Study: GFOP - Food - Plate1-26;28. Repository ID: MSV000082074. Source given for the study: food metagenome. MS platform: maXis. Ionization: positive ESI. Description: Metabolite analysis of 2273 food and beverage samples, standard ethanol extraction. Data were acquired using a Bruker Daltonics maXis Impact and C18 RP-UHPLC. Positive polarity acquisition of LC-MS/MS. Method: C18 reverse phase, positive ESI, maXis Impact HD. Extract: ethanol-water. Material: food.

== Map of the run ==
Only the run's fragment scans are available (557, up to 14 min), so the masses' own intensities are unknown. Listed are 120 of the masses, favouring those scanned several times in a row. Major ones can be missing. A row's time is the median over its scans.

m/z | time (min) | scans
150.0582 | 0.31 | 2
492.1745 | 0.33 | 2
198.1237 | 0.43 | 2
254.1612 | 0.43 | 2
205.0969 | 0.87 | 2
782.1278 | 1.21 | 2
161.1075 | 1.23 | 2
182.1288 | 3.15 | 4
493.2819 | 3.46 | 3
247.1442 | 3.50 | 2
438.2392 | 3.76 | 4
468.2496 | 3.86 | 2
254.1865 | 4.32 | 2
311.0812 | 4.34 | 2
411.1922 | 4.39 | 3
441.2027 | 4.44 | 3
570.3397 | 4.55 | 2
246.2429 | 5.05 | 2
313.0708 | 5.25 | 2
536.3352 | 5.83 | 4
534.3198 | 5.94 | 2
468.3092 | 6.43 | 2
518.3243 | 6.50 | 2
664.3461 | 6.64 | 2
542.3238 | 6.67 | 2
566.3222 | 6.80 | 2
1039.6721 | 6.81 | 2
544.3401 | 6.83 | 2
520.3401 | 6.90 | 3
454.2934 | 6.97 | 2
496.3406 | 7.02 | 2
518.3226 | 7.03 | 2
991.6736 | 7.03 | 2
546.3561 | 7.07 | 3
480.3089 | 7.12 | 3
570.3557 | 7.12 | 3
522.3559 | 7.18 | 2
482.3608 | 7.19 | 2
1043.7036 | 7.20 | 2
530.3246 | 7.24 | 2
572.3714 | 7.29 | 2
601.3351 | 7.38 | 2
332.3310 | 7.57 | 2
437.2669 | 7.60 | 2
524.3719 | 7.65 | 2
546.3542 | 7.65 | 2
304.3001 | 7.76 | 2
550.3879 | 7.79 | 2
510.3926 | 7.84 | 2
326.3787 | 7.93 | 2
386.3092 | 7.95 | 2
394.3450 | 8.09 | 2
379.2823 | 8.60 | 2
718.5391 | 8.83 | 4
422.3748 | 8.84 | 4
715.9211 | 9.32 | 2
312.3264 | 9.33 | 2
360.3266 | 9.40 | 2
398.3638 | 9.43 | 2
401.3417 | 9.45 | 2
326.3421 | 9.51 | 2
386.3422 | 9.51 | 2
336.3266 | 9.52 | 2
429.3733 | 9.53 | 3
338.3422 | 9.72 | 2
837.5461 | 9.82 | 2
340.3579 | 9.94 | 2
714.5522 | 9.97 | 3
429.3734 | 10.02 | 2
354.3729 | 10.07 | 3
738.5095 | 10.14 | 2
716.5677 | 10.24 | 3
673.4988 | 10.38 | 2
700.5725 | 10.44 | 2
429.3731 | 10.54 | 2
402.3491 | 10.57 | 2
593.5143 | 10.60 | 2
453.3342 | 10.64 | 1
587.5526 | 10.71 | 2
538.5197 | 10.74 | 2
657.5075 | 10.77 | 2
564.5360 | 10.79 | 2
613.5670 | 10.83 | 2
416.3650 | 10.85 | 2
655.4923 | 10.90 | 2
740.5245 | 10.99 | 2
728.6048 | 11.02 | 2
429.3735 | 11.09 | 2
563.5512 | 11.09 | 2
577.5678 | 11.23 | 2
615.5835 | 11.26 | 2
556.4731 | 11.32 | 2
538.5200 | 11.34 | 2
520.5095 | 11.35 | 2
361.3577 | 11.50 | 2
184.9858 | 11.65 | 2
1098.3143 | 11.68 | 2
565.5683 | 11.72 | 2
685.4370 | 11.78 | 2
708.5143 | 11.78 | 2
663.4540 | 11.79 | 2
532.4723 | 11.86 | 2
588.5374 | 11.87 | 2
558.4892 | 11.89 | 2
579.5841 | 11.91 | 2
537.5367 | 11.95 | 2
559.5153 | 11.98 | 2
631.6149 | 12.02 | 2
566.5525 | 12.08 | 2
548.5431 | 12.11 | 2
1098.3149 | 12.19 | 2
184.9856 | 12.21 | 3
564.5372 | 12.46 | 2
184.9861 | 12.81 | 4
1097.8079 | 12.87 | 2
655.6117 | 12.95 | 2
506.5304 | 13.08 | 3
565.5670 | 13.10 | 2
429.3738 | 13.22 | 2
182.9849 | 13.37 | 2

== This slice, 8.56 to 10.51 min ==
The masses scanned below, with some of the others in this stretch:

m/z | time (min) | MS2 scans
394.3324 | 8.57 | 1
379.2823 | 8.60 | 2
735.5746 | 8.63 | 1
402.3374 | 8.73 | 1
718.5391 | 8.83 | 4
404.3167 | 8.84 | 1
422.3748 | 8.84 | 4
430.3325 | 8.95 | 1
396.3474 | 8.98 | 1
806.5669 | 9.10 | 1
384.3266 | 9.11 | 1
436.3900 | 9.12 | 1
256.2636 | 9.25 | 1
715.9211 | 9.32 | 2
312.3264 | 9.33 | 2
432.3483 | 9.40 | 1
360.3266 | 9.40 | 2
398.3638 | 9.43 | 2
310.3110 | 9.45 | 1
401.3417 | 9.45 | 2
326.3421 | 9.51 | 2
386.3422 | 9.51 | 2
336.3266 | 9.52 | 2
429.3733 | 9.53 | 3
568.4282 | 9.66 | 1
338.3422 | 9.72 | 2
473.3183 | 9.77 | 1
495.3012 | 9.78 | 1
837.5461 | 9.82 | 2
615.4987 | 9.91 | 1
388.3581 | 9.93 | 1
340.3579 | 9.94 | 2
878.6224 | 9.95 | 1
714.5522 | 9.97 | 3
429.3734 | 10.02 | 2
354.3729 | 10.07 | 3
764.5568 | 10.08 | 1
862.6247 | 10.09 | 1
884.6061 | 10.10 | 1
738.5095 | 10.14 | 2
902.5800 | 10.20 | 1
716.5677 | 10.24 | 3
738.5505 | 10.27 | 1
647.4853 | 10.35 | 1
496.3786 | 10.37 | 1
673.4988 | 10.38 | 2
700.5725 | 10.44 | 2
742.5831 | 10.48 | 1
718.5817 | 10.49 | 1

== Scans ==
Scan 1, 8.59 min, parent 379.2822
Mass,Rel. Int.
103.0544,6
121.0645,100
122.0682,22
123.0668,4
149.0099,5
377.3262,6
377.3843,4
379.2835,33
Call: Probably MG 18:1, C21H40O4, as [M+Na]+. Another ion of the same compound would help confirm this.
Annotated peaks: 103.0544 = C8H7+; 121.0645 = C8H9O+; 379.2835 = C21H40NaO4+ precursor

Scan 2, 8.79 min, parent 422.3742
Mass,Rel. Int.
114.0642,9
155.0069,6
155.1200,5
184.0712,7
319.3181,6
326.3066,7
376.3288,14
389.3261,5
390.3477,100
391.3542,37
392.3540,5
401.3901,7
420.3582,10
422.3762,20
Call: Neutral losses: CH4O to 390.3477. Tentative formulas, best first: C25H48N3O2+ 0.39. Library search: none.

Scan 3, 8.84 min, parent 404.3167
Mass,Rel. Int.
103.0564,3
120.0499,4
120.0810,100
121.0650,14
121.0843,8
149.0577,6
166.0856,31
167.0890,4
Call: Likely Phe-C16:0, CCCCCCCCCCCCCCCC(=O)NC(Cc1ccccc1)C(=O)O or a close isomer (C25H41NO3, [M+H]+). Likely class: Carboxylic acids and derivatives.
Annotated peaks: 120.0810 = C8H10N+; 121.0650 = C8H9O+; 166.0856 = C9H12NO2+

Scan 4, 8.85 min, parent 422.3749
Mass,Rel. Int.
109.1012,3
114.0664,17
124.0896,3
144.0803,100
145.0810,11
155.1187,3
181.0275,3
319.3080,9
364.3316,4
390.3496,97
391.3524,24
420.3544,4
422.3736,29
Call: By mass alone: 144.0803 C10H10N+, 114.0664 C4H8N3O+. Formula: undetermined. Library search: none.

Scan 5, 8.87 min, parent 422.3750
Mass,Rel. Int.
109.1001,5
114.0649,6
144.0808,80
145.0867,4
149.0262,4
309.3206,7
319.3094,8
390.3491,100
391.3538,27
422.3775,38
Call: Neutral losses: CH4O to 390.3491. Tentative formulas, best first: C25H48N3O2+ 0.57. Top candidate: [M+H]+ of C25H47N3O2. If C25H48N3O2+: assigned ions: 390.3491 C24H44N3O+, 319.3094 C21H39N2+, 144.0808 C10H10N+. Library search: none.

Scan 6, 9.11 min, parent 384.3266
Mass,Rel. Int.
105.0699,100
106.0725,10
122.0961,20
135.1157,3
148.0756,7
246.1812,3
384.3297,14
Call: Ion C26H42NO+, likely [M+H]+ of C26H41NO; structure open. Likely class: Fatty Acyls.
Annotated peaks: 105.0699 = C8H9+; 122.0961 = C8H12N+; 148.0756 = C9H10NO+; 384.3297 = C26H42NO+ precursor

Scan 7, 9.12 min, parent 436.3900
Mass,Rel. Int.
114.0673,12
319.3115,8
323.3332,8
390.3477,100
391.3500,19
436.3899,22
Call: Neutral losses: C2H6O to 390.3477. Tentative formulas, best first: C26H50N3O2+ 0.49. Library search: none.

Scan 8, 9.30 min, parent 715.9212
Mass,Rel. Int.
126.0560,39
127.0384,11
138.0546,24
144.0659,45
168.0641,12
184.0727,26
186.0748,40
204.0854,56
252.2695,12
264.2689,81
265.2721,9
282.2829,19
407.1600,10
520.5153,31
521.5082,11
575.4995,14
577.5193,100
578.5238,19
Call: By mass alone: 144.0659 C6H10NO3+, 138.0546 C7H8NO2+. Formula: undetermined. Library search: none.

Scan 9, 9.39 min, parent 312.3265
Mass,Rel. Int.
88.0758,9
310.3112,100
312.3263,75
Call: The ion is C20H42NO+.

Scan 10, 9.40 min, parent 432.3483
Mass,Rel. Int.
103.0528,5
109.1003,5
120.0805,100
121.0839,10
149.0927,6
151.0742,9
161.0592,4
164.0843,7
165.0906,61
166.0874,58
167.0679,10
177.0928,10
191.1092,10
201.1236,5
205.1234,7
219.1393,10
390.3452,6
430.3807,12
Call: Likely N-Stearoyl phenylalanine, CCCCCCCCCCCCCCCCCC(=O)NC(Cc1ccccc1)C(=O)O or a close isomer (C27H45NO3, [M+H]+). Likely class: Carboxylic acids and derivatives. This scan alone may not settle the call.
Annotated peaks: 109.1003 = C8H13+; 120.0805 = C8H10N+; 161.0592 = C10H9O2+; 165.0906 = C10H13O2+

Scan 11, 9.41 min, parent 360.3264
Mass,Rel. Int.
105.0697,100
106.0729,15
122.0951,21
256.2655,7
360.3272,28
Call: The ion is C24H42NO+. Likely class: Fatty Acyls. This scan alone may not settle the call.
Annotated peaks: 105.0697 = C8H9+; 360.3272 = C24H42NO+ precursor

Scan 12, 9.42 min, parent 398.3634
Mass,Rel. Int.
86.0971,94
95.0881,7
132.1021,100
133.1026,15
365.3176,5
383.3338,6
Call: [M+H]+ of C24H47NO3; a weak lead is 4-methyl-2-(octadecanoylamino)pentanoic acid, CCCCCCCCCCCCCCCCCC(=O)NC(CC(C)C)C(=O)O or something close to it. Likely class: Carboxylic acids and derivatives.
Annotated peaks: 86.0971 = C5H12N+; 132.1021 = C6H14NO2+
Candidates for C24H47NO3 [M+H]+, with the chance of each: 4-methyl-2-(octadecanoylamino)pentanoic acid, CCCCCCCCCCCCCCCCCC(=O)NC(CC(C)C)C(=O)O (0.36); 3-methyl-2-(octadecanoylamino)pentanoic acid, CCCCCCCCCCCCCCCCCC(=O)NC(C(=O)O)C(C)CC (0.05); none of these (0.59)

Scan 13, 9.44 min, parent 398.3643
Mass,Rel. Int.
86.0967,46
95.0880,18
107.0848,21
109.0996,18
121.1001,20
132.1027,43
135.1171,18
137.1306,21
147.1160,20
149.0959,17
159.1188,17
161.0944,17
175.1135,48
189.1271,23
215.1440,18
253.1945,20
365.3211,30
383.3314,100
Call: The ion is C24H48NO3+. This scan alone may not settle the call. Some main peaks are unassigned, so the spectrum may be mixed.

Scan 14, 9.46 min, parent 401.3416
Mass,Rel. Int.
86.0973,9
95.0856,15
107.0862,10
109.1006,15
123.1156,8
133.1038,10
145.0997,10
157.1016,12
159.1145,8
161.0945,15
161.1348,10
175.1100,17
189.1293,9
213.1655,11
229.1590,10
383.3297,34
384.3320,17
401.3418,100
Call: Neutral losses: H2O to 383.3297. By mass alone: 157.1016 C12H13+, 109.1006 C8H13+, 95.0856 C7H11+. Formula: undetermined. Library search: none.

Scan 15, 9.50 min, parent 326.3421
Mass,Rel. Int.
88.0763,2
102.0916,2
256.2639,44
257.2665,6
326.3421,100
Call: Ion C21H44NO+, likely [M+H]+ of C21H43NO; structure open. Likely class: Fatty Acyls.
Annotated peaks: 256.2639 = C16H34NO+ (loss of C5H10); 326.3421 = C21H44NO+ precursor
Candidates for C21H43NO [M+H]+, with the chance of each: amylamine-C16:0, CCCCCCCCCCCCCCCC(=O)NCCCCC (0.16); N-(3-methylbutyl)hexadecanamide, CCCCCCCCCCCCCCCC(=O)NCCC(C)C (0.10); CCCCCCCCCCCCCCCC(=O)NCC(C)CC (in silico) (0.06); none of these (0.68)

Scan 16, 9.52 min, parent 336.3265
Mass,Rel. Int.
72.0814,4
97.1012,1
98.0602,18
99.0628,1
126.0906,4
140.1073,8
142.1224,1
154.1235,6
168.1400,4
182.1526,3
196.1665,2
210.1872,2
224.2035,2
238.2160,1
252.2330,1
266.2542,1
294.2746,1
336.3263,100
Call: Tentatively the lipid FA 18:1 amide of pyrrolidine (C22H41NO, [M+H]+).
Annotated peaks: 72.0814 = C4H10N+; 97.1012 = C7H13+; 98.0602 = C5H8NO+; 126.0906 = C7H12NO+; 140.1073 = C8H14NO+; 142.1224 = C8H16NO+; 154.1235 = C9H16NO+; 238.2160 = C15H28NO+ (loss of C7H14); 252.2330 = C16H30NO+ (loss of C6H12); 336.3263 = C22H42NO+ precursor

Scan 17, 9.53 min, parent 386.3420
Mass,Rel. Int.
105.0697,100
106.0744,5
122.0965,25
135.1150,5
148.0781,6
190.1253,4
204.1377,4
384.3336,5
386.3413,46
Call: Tentatively the lipid FA 18:1 amide of phenethylamine (C26H43NO, [M+H]+).
Annotated peaks: 105.0697 = C8H9+; 122.0965 = C8H12N+; 386.3413 = C26H44NO+ precursor

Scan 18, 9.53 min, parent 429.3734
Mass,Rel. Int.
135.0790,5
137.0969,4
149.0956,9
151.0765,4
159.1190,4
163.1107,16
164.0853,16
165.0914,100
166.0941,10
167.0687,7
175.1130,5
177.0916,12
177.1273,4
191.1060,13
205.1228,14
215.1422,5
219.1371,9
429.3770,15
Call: Ion C29H49O2+, likely [M+H]+ of C29H48O2; structure open. Likely class: Prenol lipids.
Annotated peaks: 149.0956 = C10H13O+; 165.0914 = C10H13O2+; 177.0916 = C11H13O2+; 177.1273 = C12H17O+; 191.1060 = C12H15O2+; 205.1228 = C13H17O2+; 215.1422 = C15H19O+; 219.1371 = C14H19O2+; 429.3770 = C29H49O2+ precursor

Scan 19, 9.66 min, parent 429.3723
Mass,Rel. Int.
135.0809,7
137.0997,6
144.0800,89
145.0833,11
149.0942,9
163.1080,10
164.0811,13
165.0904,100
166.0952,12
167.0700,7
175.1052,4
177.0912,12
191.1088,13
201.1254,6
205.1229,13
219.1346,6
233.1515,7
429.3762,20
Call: The ion is C29H49O2+. Some main peaks are unassigned, so the spectrum may be mixed.

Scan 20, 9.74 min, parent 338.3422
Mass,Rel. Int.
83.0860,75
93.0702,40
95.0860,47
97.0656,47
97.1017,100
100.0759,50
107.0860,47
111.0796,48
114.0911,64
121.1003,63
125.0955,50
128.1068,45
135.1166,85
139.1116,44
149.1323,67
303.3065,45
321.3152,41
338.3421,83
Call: Ion C22H44NO+, likely [M+H]+ of C22H43NO; structure open. Likely class: Fatty Acyls.
Annotated peaks: 83.0860 = C6H11+; 93.0702 = C7H9+; 95.0860 = C7H11+; 97.0656 = C6H9O+; 97.1017 = C7H13+; 100.0759 = C5H10NO+; 107.0860 = C8H11+; 111.0796 = C7H11O+; 114.0911 = C6H12NO+; 121.1003 = C9H13+; 125.0955 = C8H13O+; 128.1068 = C7H14NO+; 135.1166 = C10H15+; 139.1116 = C9H15O+; 149.1323 = C11H17+; 321.3152 = C22H41O+ (loss of NH3); 338.3421 = C22H44NO+ precursor

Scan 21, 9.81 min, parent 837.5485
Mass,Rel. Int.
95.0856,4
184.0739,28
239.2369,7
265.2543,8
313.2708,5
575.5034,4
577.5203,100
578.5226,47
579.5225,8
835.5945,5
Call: Probably PI 34:1, C43H81O13P, as [M+H]+. Another ion of the same compound would help confirm this.
Annotated peaks: 95.0856 = C7H11+; 239.2369 = C16H31O+; 577.5203 = C37H69O4+

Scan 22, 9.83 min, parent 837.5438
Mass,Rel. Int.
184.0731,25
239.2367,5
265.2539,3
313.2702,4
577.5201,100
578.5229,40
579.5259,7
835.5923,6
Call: Ion formula probably C43H80O13P+. What was isolated is the M+2 isotope of that ion.

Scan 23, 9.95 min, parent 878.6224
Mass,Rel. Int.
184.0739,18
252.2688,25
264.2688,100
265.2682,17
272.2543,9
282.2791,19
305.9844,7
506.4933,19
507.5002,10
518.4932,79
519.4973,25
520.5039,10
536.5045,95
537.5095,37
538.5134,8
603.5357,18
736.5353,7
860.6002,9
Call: Tentatively the lipid Hex2Cer 34:1;O3 (C46H87NO14, [M+H]+).
Annotated peaks: 252.2688 = C17H34N+; 264.2688 = C18H34N+; 282.2791 = C18H36NO+; 506.4933 = C33H64NO2+; 518.4932 = C34H64NO2+; 536.5045 = C34H66NO3+; 603.5357 = C39H71O4+

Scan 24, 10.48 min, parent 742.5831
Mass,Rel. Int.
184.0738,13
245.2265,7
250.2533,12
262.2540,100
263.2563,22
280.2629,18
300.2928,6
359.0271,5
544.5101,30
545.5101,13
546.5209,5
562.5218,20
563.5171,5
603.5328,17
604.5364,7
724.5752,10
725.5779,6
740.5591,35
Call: The ion is C42H80NO9+.

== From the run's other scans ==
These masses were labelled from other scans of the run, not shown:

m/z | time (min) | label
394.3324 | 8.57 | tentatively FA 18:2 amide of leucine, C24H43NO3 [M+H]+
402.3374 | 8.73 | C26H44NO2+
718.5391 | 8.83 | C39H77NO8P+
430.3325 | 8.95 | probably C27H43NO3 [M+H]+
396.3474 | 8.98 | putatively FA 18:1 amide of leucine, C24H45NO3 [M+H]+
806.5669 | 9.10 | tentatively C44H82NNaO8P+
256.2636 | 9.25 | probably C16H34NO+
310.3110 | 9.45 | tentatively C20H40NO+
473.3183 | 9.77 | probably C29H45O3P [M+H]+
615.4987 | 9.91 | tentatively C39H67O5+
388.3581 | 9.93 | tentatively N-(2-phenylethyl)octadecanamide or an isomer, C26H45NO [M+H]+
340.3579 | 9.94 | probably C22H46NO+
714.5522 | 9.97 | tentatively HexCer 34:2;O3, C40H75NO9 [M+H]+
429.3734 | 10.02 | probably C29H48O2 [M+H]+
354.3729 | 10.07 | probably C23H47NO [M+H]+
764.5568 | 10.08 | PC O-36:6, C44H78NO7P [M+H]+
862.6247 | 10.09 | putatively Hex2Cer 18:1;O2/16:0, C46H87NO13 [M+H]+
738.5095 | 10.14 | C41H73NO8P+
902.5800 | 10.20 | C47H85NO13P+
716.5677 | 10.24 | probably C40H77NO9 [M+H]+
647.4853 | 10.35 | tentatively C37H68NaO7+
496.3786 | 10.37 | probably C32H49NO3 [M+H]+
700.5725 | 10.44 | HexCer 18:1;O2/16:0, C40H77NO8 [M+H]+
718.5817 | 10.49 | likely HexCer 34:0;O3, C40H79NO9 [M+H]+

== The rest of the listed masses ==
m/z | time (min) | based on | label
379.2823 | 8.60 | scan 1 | likely MG 18:1, C21H40O4 [M+Na]+
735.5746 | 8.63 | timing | probably [2M+Na]+ of the molecule that gives 379.2823 (likely MG 18:1)
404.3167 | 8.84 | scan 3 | likely Phe-C16:0 or an isomer, C25H41NO3 [M+H]+
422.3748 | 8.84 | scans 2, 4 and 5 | unassigned
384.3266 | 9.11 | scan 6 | probably C26H41NO [M+H]+
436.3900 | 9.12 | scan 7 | unassigned
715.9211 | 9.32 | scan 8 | unassigned
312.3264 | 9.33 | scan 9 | probably C20H42NO+
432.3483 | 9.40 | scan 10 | likely N-Stearoyl phenylalanine or an isomer, C27H45NO3 [M+H]+
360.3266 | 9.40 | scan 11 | probably C24H42NO+
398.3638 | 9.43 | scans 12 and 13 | tentatively 4-methyl-2-(octadecanoylamino)pentanoic acid or an isomer, C24H47NO3 [M+H]+
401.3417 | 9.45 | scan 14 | unassigned
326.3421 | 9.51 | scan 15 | probably C21H43NO [M+H]+
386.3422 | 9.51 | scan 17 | tentatively FA 18:1 amide of phenethylamine, C26H43NO [M+H]+
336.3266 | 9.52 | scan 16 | tentatively FA 18:1 amide of pyrrolidine, C22H41NO [M+H]+, usually a lab contaminant
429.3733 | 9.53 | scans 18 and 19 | probably C29H48O2 [M+H]+
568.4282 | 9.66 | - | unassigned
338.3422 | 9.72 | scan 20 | probably C22H43NO [M+H]+
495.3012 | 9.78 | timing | probably [M+Na]+ of the molecule that gives 473.3183 (C29H45O3P)
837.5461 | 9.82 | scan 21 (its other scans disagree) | likely PI 34:1, C43H81O13P [M+H]+
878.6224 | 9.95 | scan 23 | tentatively Hex2Cer 34:1;O3, C46H87NO14 [M+H]+
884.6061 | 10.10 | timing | probably [M+Na]+ of the molecule that gives 862.6247 (putatively Hex2Cer 18:1;O2/16:0)
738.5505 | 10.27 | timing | probably [M+Na]+ of the molecule that gives 716.5677 (C40H77NO9)
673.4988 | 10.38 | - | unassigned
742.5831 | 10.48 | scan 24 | probably C42H80NO9+

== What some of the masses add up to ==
- At 8.60 min, 2 masses probably come from one molecule, likely MG 18:1 (C21H40O4): 379.2823 [M+Na]+ and 735.5746 [2M+Na]+.
- At 9.77 min, 2 masses probably come from one molecule, C29H45O3P: 473.3183 [M+H]+ and 495.3012 [M+Na]+.
- At 10.09 min, 2 masses probably come from one molecule, putatively Hex2Cer 18:1;O2/16:0 (C46H87NO13): 862.6247 [M+H]+ and 884.6061 [M+Na]+.
- At 10.24 min, 2 masses probably come from one molecule, C40H77NO9: 716.5677 [M+H]+ and 738.5505 [M+Na]+.